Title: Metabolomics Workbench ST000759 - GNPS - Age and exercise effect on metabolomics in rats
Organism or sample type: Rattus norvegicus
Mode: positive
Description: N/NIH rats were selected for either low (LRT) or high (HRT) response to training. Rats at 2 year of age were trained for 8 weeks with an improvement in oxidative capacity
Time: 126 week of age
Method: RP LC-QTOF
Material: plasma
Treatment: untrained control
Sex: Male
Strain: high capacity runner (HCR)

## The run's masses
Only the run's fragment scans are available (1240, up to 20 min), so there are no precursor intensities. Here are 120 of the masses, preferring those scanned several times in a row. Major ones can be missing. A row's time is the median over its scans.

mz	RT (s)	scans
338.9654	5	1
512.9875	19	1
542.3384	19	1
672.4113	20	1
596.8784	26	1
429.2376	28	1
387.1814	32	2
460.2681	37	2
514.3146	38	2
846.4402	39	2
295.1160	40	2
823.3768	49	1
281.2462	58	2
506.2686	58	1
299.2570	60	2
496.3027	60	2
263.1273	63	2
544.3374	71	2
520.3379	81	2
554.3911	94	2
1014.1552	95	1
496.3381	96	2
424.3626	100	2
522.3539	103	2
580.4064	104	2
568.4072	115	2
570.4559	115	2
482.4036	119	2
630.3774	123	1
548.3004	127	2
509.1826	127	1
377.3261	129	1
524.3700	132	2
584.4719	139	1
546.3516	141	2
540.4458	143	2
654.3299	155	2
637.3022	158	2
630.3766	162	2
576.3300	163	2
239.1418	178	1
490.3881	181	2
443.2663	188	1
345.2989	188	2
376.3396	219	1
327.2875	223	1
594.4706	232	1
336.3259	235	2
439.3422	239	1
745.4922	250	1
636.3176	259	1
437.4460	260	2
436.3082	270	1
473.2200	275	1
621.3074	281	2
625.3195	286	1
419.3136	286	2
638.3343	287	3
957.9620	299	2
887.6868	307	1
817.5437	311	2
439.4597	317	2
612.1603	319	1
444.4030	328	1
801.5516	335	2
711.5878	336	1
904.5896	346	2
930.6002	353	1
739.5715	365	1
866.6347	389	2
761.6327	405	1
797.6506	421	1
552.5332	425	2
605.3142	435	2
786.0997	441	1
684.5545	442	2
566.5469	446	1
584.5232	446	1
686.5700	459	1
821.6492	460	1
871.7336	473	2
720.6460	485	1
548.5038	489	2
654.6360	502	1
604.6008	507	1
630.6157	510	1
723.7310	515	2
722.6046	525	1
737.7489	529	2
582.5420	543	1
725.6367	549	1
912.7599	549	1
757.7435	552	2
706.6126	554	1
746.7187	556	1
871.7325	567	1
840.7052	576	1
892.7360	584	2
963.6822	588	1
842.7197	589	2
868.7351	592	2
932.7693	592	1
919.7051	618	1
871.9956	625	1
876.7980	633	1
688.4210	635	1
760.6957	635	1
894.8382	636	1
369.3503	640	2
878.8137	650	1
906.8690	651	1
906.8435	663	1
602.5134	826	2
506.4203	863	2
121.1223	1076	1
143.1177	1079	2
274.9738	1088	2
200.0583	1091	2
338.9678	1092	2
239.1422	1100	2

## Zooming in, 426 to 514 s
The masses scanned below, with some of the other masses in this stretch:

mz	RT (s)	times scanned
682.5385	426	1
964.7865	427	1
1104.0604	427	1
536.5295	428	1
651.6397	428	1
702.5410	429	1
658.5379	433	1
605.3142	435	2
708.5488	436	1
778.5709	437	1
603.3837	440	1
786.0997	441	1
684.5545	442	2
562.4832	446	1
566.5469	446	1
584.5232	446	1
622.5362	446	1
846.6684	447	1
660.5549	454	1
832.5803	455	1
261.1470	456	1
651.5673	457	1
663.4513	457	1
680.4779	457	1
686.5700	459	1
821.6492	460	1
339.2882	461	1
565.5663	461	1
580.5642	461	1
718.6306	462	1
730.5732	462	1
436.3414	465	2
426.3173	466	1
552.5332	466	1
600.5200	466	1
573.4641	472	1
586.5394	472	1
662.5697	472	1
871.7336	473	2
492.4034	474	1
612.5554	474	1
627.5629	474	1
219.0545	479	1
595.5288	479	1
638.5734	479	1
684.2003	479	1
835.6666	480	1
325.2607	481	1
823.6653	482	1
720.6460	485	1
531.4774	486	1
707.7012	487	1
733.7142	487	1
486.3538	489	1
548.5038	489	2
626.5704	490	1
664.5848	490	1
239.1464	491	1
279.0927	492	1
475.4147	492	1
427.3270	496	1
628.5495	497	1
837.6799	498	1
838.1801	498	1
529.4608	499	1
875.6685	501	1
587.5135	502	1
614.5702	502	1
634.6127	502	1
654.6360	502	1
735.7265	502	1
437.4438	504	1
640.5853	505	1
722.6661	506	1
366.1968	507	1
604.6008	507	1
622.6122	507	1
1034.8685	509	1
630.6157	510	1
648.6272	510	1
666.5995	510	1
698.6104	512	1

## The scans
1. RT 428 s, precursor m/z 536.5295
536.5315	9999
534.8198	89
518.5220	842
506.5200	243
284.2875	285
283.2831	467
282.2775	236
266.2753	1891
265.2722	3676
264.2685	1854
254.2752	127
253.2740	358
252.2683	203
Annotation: Best ion formula, uncertain: C35H68NO2+. The selected precursor is its M+2 isotope peak.

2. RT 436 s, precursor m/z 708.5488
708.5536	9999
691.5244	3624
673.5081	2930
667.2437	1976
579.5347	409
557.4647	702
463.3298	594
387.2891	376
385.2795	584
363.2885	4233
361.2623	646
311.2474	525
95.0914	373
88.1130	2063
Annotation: Best ion formula, uncertain: C45H74NO5+. A better scan would help confirm this.

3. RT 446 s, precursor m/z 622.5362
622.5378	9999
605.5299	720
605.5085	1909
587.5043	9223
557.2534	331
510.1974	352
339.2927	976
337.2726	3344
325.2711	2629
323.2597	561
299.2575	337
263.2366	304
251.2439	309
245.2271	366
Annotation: Best ion formula, uncertain: C38H72NO5+.
Peak formulas, by exact mass:
622.5378 precursor
587.5043 C38H67O4+ (H2O + NH3 lost)
339.2927 C24H37N+•
337.2726 C21H37O3+
323.2597 C20H35O3+

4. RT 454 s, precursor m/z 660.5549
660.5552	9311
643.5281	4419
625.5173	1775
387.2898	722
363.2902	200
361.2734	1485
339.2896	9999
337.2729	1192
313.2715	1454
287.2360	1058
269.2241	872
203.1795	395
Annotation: DG 38:5, C41H70O5, [M+NH4]+; diacylglycerol by its class-specific fragments. Only the total of carbons and double bonds is known.
Peak formulas, by exact mass:
660.5552 precursor
643.5281 C41H71O5+ (NH3 lost)
625.5173 C41H69O4+ (H2O + NH3 lost)
387.2898 C25H39O3+
361.2734 C23H37O3+
339.2896 C21H39O3+
337.2729 C21H37O3+
287.2360 C20H31O+

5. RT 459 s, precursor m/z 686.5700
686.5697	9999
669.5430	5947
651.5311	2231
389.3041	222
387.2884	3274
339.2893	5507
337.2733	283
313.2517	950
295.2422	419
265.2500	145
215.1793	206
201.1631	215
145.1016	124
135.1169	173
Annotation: The fragments point to diacylglycerol: DG 18:1_22:5, C43H72O5, [M+NH4]+. Double-bond positions are not determined.
Peak formulas, by exact mass:
686.5697 precursor
669.5430 C43H73O5+ (NH3 lost)
387.2884 C25H39O3+
339.2893 C21H39O3+
337.2733 C21H37O3+
313.2517 C22H33O+
295.2422 C22H31+

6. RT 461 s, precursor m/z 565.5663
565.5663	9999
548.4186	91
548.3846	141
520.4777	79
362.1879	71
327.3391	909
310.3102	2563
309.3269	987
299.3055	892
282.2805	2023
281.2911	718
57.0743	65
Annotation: Likely N-[2-(hexadecanoylamino)ethyl]octadecanamide, CCCCCCCCCCCCCCCCCC(=O)NCCNC(=O)CCCCCCCCCCCCCCC or a close isomer (C36H72N2O2, [M+H]+). (p = 0.73). Likely class: Fatty Acyls.
Peak formulas, by exact mass:
565.5663 precursor
327.3391 C20H43N2O+
310.3102 C20H40NO+
309.3269 C20H41N2+
299.3055 C18H39N2O+
282.2805 C18H36NO+

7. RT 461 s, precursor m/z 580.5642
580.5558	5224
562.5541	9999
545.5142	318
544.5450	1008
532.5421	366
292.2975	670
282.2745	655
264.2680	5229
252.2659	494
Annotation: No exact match. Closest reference: Cer 35:1;O2 ([M+H]+ 552.5350), shifted by +28.0313 (+C2H4). Likely C37H73NO3, observed as [M+H]+. Reads as C2H4 more (chain two carbons longer, or two methyls).
Peak formulas, by exact mass:
562.5541 C37H72NO2+ (H2O lost)
544.5450 C37H70NO+ (2 H2O lost)
264.2680 C18H34N+

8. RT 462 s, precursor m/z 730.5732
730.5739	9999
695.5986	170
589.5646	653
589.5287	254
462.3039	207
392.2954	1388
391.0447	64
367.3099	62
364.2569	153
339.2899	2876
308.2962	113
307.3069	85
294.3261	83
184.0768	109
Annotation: Ion formula C41H81NO7P+; adduct and structure open. (p = 1.00). Likely class: Glycerophospholipids.
Peak formulas, by exact mass:
730.5739 precursor
339.2899 C21H39O3+

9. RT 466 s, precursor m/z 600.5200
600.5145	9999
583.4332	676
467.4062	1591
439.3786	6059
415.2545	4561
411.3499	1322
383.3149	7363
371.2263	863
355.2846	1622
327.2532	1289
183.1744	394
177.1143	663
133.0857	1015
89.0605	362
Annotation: Lipid: TG 32:0 (C35H66O6, [M+NH4]+).
Peak formulas, by exact mass:
600.5145 precursor
439.3786 C27H51O4+
411.3499 C25H47O4+
383.3149 C23H43O4+
355.2846 C21H39O4+
327.2532 C19H35O4+
183.1744 C12H23O+

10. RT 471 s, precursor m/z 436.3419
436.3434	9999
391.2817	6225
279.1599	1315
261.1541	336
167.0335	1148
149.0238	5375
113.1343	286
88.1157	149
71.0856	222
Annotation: C26H46NO4+; most likely C26H42O4 as [M+NH4]+. No structure assigned. (p = 0.94).
Peak formulas, by exact mass:
436.3434 precursor
279.1599 C16H23O4+
167.0335 C8H7O4+
149.0238 C8H5O3+

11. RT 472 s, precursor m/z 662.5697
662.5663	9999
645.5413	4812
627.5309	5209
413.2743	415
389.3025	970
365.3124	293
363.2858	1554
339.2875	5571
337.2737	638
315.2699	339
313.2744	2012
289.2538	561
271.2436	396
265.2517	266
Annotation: Level 3: DG 38:4 | C41H72O5 | [M+NH4]+.
Peak formulas, by exact mass:
662.5663 precursor
337.2737 C21H37O3+
315.2699 C22H35O+
313.2744 C19H37O3+
289.2538 C20H33O+
271.2436 C20H31+
265.2517 C18H33O+

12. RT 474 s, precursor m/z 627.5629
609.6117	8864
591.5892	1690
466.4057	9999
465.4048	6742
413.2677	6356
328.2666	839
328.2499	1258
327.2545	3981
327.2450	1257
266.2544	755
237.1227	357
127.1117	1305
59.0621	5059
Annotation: Best ion formula, uncertain: C37H75N2O5+. Another ion of the same compound would help confirm this.

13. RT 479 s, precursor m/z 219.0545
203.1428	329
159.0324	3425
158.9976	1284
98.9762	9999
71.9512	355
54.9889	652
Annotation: Likely metal adduct ion. (p = 0.60)

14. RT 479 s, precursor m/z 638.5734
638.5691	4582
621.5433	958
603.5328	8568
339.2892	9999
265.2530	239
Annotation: C39H76NO5+; most likely C39H72O5 as [M+NH4]+. No structure assigned. (p = 1.00).
Peak formulas, by exact mass:
638.5691 precursor
621.5433 C39H73O5+ (NH3 lost)
603.5328 C39H71O4+ (H2O + NH3 lost)
339.2892 C21H39O3+

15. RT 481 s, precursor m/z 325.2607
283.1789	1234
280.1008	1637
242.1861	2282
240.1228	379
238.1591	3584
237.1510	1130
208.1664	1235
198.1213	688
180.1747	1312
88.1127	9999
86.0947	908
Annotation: Small ions: 88.1127 C5H14N+. Formula candidates: C22H33N2+ 0.11. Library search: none.

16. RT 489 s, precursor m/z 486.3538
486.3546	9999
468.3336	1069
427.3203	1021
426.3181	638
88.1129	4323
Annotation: Best ion formula, uncertain: C28H49NNaO4+. Another ion of the same compound would help confirm this. (p = 0.81).
Peak formulas, by exact mass:
486.3546 precursor
88.1129 C5H14N+

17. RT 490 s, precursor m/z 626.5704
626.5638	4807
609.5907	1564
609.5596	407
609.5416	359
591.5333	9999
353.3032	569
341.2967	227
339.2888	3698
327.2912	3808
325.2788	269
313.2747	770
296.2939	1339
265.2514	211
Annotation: diacylglycerol; DG 17:0_18:1; C38H72O5; [M+NH4]+.
Peak formulas, by exact mass:
591.5333 C38H71O4+ (H2O + NH3 lost)
339.2888 C21H39O3+
327.2912 C20H39O3+
313.2747 C19H37O3+
296.2939 C19H38NO+

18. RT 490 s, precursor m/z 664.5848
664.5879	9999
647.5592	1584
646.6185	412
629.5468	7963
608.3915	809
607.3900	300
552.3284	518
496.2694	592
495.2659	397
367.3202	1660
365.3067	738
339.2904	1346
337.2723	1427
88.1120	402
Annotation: Lipid: DG 38:3 (C41H74O5, [M+NH4]+).
Peak formulas, by exact mass:
664.5879 precursor
647.5592 C41H75O5+ (NH3 lost)
367.3202 C23H43O3+
365.3067 C23H41O3+
339.2904 C21H39O3+
337.2723 C21H37O3+
88.1120 C5H14N+

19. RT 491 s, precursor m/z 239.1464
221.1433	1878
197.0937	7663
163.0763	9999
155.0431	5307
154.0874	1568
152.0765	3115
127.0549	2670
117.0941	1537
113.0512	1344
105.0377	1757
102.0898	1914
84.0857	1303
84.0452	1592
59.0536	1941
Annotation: Formula: undetermined. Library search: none.

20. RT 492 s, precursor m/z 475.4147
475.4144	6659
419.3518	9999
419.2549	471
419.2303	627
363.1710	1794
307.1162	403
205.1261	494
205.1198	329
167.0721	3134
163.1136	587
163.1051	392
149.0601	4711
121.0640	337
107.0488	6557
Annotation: C31H55O3+; most likely C31H54O3 as [M+H]+. No structure assigned. A better scan would help confirm this. (p = 0.83).
Candidates for C31H54O3 [M+H]+, with the chance of each:
octadecyl 3-(3-tert-butyl-4-hydroxyphenyl)propanoate, CCCCCCCCCCCCCCCCCCOC(=O)CCc1ccc(O)c(C(C)(C)C)c1: 0.37
tetradecyl 3-(3,5-ditert-butyl-4-hydroxyphenyl)propanoate, CCCCCCCCCCCCCCOC(=O)CCc1cc(C(C)(C)C)c(O)c(C(C)(C)C)c1: 0.08
octadecyl 3-(3-butan-2-yl-4-hydroxyphenyl)propanoate, CCCCCCCCCCCCCCCCCCOC(=O)CCc1ccc(O)c(C(C)CC)c1: 0.06
octadecyl 3-(2-tert-butyl-4-hydroxyphenyl)propanoate, CCCCCCCCCCCCCCCCCCOC(=O)CCc1ccc(O)cc1C(C)(C)C: 0.05
CC(C)CCCCCCCCCCCOC(=O)CCc1cc(C(C)(C)C)c(O)c(C(C)(C)C)c1: 0.03
none of these: 0.41
Peak formulas, by exact mass:
475.4144 precursor
419.3518 C27H47O3+ (C4H8 lost)
149.0601 C9H9O2+
107.0488 C7H7O+

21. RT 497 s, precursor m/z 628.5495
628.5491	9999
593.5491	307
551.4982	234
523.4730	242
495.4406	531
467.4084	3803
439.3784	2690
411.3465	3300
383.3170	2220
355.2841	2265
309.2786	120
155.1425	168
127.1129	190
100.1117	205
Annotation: [M+NH4]+ of TG 34:0, C37H70O6 (rule-based lipid annotation).
Peak formulas, by exact mass:
628.5491 precursor
523.4730 C33H63O4+
495.4406 C31H59O4+
467.4084 C29H55O4+
439.3784 C27H51O4+
411.3465 C25H47O4+
383.3170 C23H43O4+
355.2841 C21H39O4+
155.1425 C10H19O+
127.1129 C8H15O+
100.1117 C6H14N+

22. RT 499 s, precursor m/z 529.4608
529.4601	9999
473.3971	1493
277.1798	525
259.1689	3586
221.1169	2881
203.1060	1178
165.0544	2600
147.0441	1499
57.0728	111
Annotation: [M+H]+ of C35H60O3; a weak lead is CCCCCCCCCCCCCCCCCCOC(=O)C=Cc1cc(C(C)(C)C)c(O)c(C(C)(C)C)c1 or something close to it. (p = 0.67).
Peak formulas, by exact mass:
529.4601 precursor
473.3971 C31H53O3+ (C4H8 lost)
277.1798 C17H25O3+
259.1689 C17H23O2+
221.1169 C13H17O3+
203.1060 C13H15O2+
165.0544 C9H9O3+
147.0441 C9H7O2+

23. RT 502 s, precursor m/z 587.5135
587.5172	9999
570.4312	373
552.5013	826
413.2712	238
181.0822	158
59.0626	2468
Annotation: Best ion formula, uncertain: C37H67N2O3+. Another ion of the same compound would help confirm this.

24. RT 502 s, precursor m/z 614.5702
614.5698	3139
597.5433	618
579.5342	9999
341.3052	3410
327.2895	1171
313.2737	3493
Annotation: Fragments are those of a diacylglycerol. Mass fits DG 34:0, C37H72O5, as [M+NH4]+.
Peak formulas, by exact mass:
614.5698 precursor
597.5433 C37H73O5+ (NH3 lost)
579.5342 C37H71O4+ (H2O + NH3 lost)
341.3052 C21H41O3+
327.2895 C20H39O3+
313.2737 C19H37O3+

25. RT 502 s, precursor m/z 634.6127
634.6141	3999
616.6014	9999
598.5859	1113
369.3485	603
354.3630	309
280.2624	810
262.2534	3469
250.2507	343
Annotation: C41H80NO3+; most likely C41H79NO3 as [M+H]+. No structure assigned. (p = 0.99).
Peak formulas, by exact mass:
634.6141 precursor
616.6014 C41H78NO2+ (H2O lost)
280.2624 C18H34NO+
262.2534 C18H32N+

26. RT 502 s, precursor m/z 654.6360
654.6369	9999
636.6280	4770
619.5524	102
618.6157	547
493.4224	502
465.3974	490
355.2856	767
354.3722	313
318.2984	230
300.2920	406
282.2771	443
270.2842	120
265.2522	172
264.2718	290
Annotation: Likely the lipid Cer 41:0;O3 (C41H83NO4, [M+H]+). (p = 0.74).
Peak formulas, by exact mass:
654.6369 precursor
636.6280 C41H82NO3+ (H2O lost)
618.6157 C41H80NO2+ (2 H2O lost)
355.2856 C21H39O4+
354.3722 C23H48NO+
300.2920 C18H38NO2+

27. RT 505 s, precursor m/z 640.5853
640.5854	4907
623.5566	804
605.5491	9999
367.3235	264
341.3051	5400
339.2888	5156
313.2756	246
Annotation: Lipid: DG 18:0_18:1 (C39H74O5, [M+NH4]+). Double-bond positions are not determined.
Peak formulas, by exact mass:
640.5854 precursor
605.5491 C39H73O4+ (H2O + NH3 lost)
341.3051 C21H41O3+
339.2888 C21H39O3+

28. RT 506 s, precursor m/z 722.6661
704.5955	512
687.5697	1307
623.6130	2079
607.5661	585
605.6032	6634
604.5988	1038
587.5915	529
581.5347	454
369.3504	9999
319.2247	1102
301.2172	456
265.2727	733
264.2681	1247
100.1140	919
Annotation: Best ion formula, uncertain: C45H88NO5+. (p = 0.57).
Peak formulas, by exact mass:
623.6130 C44H79O+
607.5661 C39H75O4+
605.6032 C44H77+
604.5988 C44H76+•
369.3504 C27H45+
301.2172 C20H29O2+
264.2681 C18H34N+

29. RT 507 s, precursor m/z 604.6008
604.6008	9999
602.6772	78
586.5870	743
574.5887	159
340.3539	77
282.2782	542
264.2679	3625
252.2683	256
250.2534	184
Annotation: Ion formula C40H78NO2+; adduct and structure open. (p = 1.00).
Peak formulas, by exact mass:
604.6008 precursor
282.2782 C18H36NO+
264.2679 C18H34N+
252.2683 C17H34N+
250.2534 C17H32N+

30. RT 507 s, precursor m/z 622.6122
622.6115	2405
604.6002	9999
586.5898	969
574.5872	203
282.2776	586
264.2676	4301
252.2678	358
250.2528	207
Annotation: Cer 18:1;O2/22:0, C40H79NO3, [M+H]+; ceramide by its class-specific fragments.
Peak formulas, by exact mass:
622.6115 precursor
604.6002 C40H78NO2+ (H2O lost)
586.5898 C40H76NO+ (2 H2O lost)
264.2676 C18H34N+

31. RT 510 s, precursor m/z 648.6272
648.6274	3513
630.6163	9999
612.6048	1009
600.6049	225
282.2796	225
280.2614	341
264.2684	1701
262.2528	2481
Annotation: Ion formula C42H82NO3+; adduct and structure open. (p = 1.00). Likely class: Sphingolipids.
Peak formulas, by exact mass:
648.6274 precursor
630.6163 C42H80NO2+ (H2O lost)
264.2684 C18H34N+
262.2528 C18H32N+

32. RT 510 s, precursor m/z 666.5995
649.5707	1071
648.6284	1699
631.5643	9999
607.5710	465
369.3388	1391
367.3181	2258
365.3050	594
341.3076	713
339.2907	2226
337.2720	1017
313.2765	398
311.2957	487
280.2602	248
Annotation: Lipid: DG 38:2 (C41H76O5, [M+NH4]+).
Peak formulas, by exact mass:
631.5643 C41H75O4+ (H2O + NH3 lost)
369.3388 C23H45O3+
365.3050 C23H41O3+
339.2907 C21H39O3+
311.2957 C20H39O2+

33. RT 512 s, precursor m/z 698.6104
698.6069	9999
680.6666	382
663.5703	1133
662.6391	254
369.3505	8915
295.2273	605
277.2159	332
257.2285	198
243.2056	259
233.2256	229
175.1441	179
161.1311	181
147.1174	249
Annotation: C45H80NO4+; most likely C45H76O4 as [M+NH4]+. No structure assigned. (p = 0.98).
Peak formulas, by exact mass:
698.6069 precursor
663.5703 C45H75O3+ (H2O + NH3 lost)
369.3505 C27H45+
295.2273 C18H31O3+

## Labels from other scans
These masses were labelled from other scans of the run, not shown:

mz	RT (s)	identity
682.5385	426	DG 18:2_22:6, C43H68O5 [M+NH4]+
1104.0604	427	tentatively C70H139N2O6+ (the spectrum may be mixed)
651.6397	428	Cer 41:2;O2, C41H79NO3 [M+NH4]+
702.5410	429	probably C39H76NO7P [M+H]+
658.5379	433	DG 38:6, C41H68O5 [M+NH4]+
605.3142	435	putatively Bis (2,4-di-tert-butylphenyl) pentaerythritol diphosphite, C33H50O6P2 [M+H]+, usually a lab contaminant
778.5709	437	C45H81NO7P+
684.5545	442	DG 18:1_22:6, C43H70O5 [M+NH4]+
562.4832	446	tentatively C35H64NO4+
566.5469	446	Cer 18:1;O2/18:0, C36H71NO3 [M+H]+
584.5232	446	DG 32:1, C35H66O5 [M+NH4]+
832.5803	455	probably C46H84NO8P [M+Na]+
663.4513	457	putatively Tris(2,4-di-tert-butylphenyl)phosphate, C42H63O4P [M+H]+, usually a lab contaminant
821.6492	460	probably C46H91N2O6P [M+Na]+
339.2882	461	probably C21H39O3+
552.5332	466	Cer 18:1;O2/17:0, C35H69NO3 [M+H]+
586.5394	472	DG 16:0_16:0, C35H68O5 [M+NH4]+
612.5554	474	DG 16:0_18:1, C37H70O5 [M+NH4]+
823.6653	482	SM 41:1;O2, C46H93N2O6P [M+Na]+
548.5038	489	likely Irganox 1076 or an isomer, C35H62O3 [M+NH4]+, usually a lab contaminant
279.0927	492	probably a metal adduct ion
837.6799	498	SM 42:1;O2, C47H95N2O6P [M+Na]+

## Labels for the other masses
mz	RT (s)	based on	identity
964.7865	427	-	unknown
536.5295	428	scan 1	perhaps an isotope peak of C35H68NO2+
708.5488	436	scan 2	tentatively C45H74NO5+
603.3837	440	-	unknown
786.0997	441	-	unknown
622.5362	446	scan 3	tentatively C38H72NO5+
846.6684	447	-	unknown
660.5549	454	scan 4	DG 38:5, C41H70O5 [M+NH4]+
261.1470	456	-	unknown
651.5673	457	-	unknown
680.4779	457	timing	probably [M+NH4]+ of the molecule that gives 663.4513 (putatively Tris(2,4-di-tert-butylphenyl)phosphate), usually a lab contaminant
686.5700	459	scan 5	DG 18:1_22:5, C43H72O5 [M+NH4]+
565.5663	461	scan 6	likely N-[2-(hexadecanoylamino)ethyl]octadecanamide or an isomer, C36H72N2O2 [M+H]+, usually a lab contaminant
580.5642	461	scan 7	probably C37H73NO3 [M+H]+
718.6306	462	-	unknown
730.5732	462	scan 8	C41H81NO7P+
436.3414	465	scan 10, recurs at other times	probably C26H42O4 [M+NH4]+ (perhaps background, or a peak's tail)
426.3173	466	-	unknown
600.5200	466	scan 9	TG 32:0, C35H66O6 [M+NH4]+
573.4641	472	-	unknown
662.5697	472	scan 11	DG 38:4, C41H72O5 [M+NH4]+
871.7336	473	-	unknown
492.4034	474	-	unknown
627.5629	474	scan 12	tentatively C37H75N2O5+
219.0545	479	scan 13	probably a metal adduct ion
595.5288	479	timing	probably [M+H]+ of the molecule that gives 612.5554 (DG 16:0_18:1)
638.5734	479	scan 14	probably C39H72O5 [M+NH4]+
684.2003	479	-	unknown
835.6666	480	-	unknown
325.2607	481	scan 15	unknown
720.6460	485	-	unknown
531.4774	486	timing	probably [M+H]+ of the molecule that gives 548.5038 (likely Irganox 1076 or an isomer), usually a lab contaminant
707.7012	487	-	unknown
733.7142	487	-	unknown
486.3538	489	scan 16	tentatively C28H49NNaO4+
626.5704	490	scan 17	DG 17:0_18:1, C38H72O5 [M+NH4]+
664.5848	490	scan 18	DG 38:3, C41H74O5 [M+NH4]+
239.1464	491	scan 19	unknown
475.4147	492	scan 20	probably C31H54O3 [M+H]+
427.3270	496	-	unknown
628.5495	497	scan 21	TG 34:0, C37H70O6 [M+NH4]+
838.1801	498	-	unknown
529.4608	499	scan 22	tentatively CCCCCCCCCCCCCCCCCCOC(=O)C=Cc1cc(C(C)(C)C)c(O)c(C(C)(C)C)c1 or an isomer, C35H60O3 [M+H]+, usually a lab contaminant
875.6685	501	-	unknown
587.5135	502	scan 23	tentatively C37H67N2O3+
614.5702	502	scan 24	DG 34:0, C37H72O5 [M+NH4]+
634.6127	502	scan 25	probably C41H79NO3 [M+H]+
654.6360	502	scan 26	likely Cer 41:0;O3, C41H83NO4 [M+H]+
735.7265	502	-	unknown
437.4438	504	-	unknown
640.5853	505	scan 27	DG 18:0_18:1, C39H74O5 [M+NH4]+
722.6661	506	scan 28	tentatively C45H88NO5+
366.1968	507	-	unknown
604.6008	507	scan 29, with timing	probably [M+H-H2O]+ of the molecule that gives 622.6122 (Cer 18:1;O2/22:0)
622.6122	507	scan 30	Cer 18:1;O2/22:0, C40H79NO3 [M+H]+
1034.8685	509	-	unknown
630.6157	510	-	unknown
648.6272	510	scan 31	C42H82NO3+
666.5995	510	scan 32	DG 38:2, C41H76O5 [M+NH4]+
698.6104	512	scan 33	probably C45H76O4 [M+NH4]+

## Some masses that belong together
- At 457 s, 2 masses probably come from one molecule, putatively Tris(2,4-di-tert-butylphenyl)phosphate (C42H63O4P), usually a lab contaminant: 663.4513 [M+H]+ and 680.4779 [M+NH4]+.
- At 474 s, 2 masses probably come from one molecule, DG 16:0_18:1 (C37H70O5): 612.5554 [M+NH4]+ and 595.5288 [M+H]+.
- At 489 s, 2 masses probably come from one molecule, likely Irganox 1076 or an isomer (C35H62O3), usually a lab contaminant: 548.5038 [M+NH4]+ and 531.4774 [M+H]+.
- At 507 s, 2 masses probably come from one molecule, Cer 18:1;O2/22:0 (C40H79NO3): 622.6122 [M+H]+ and 604.6008 [M+H-H2O]+.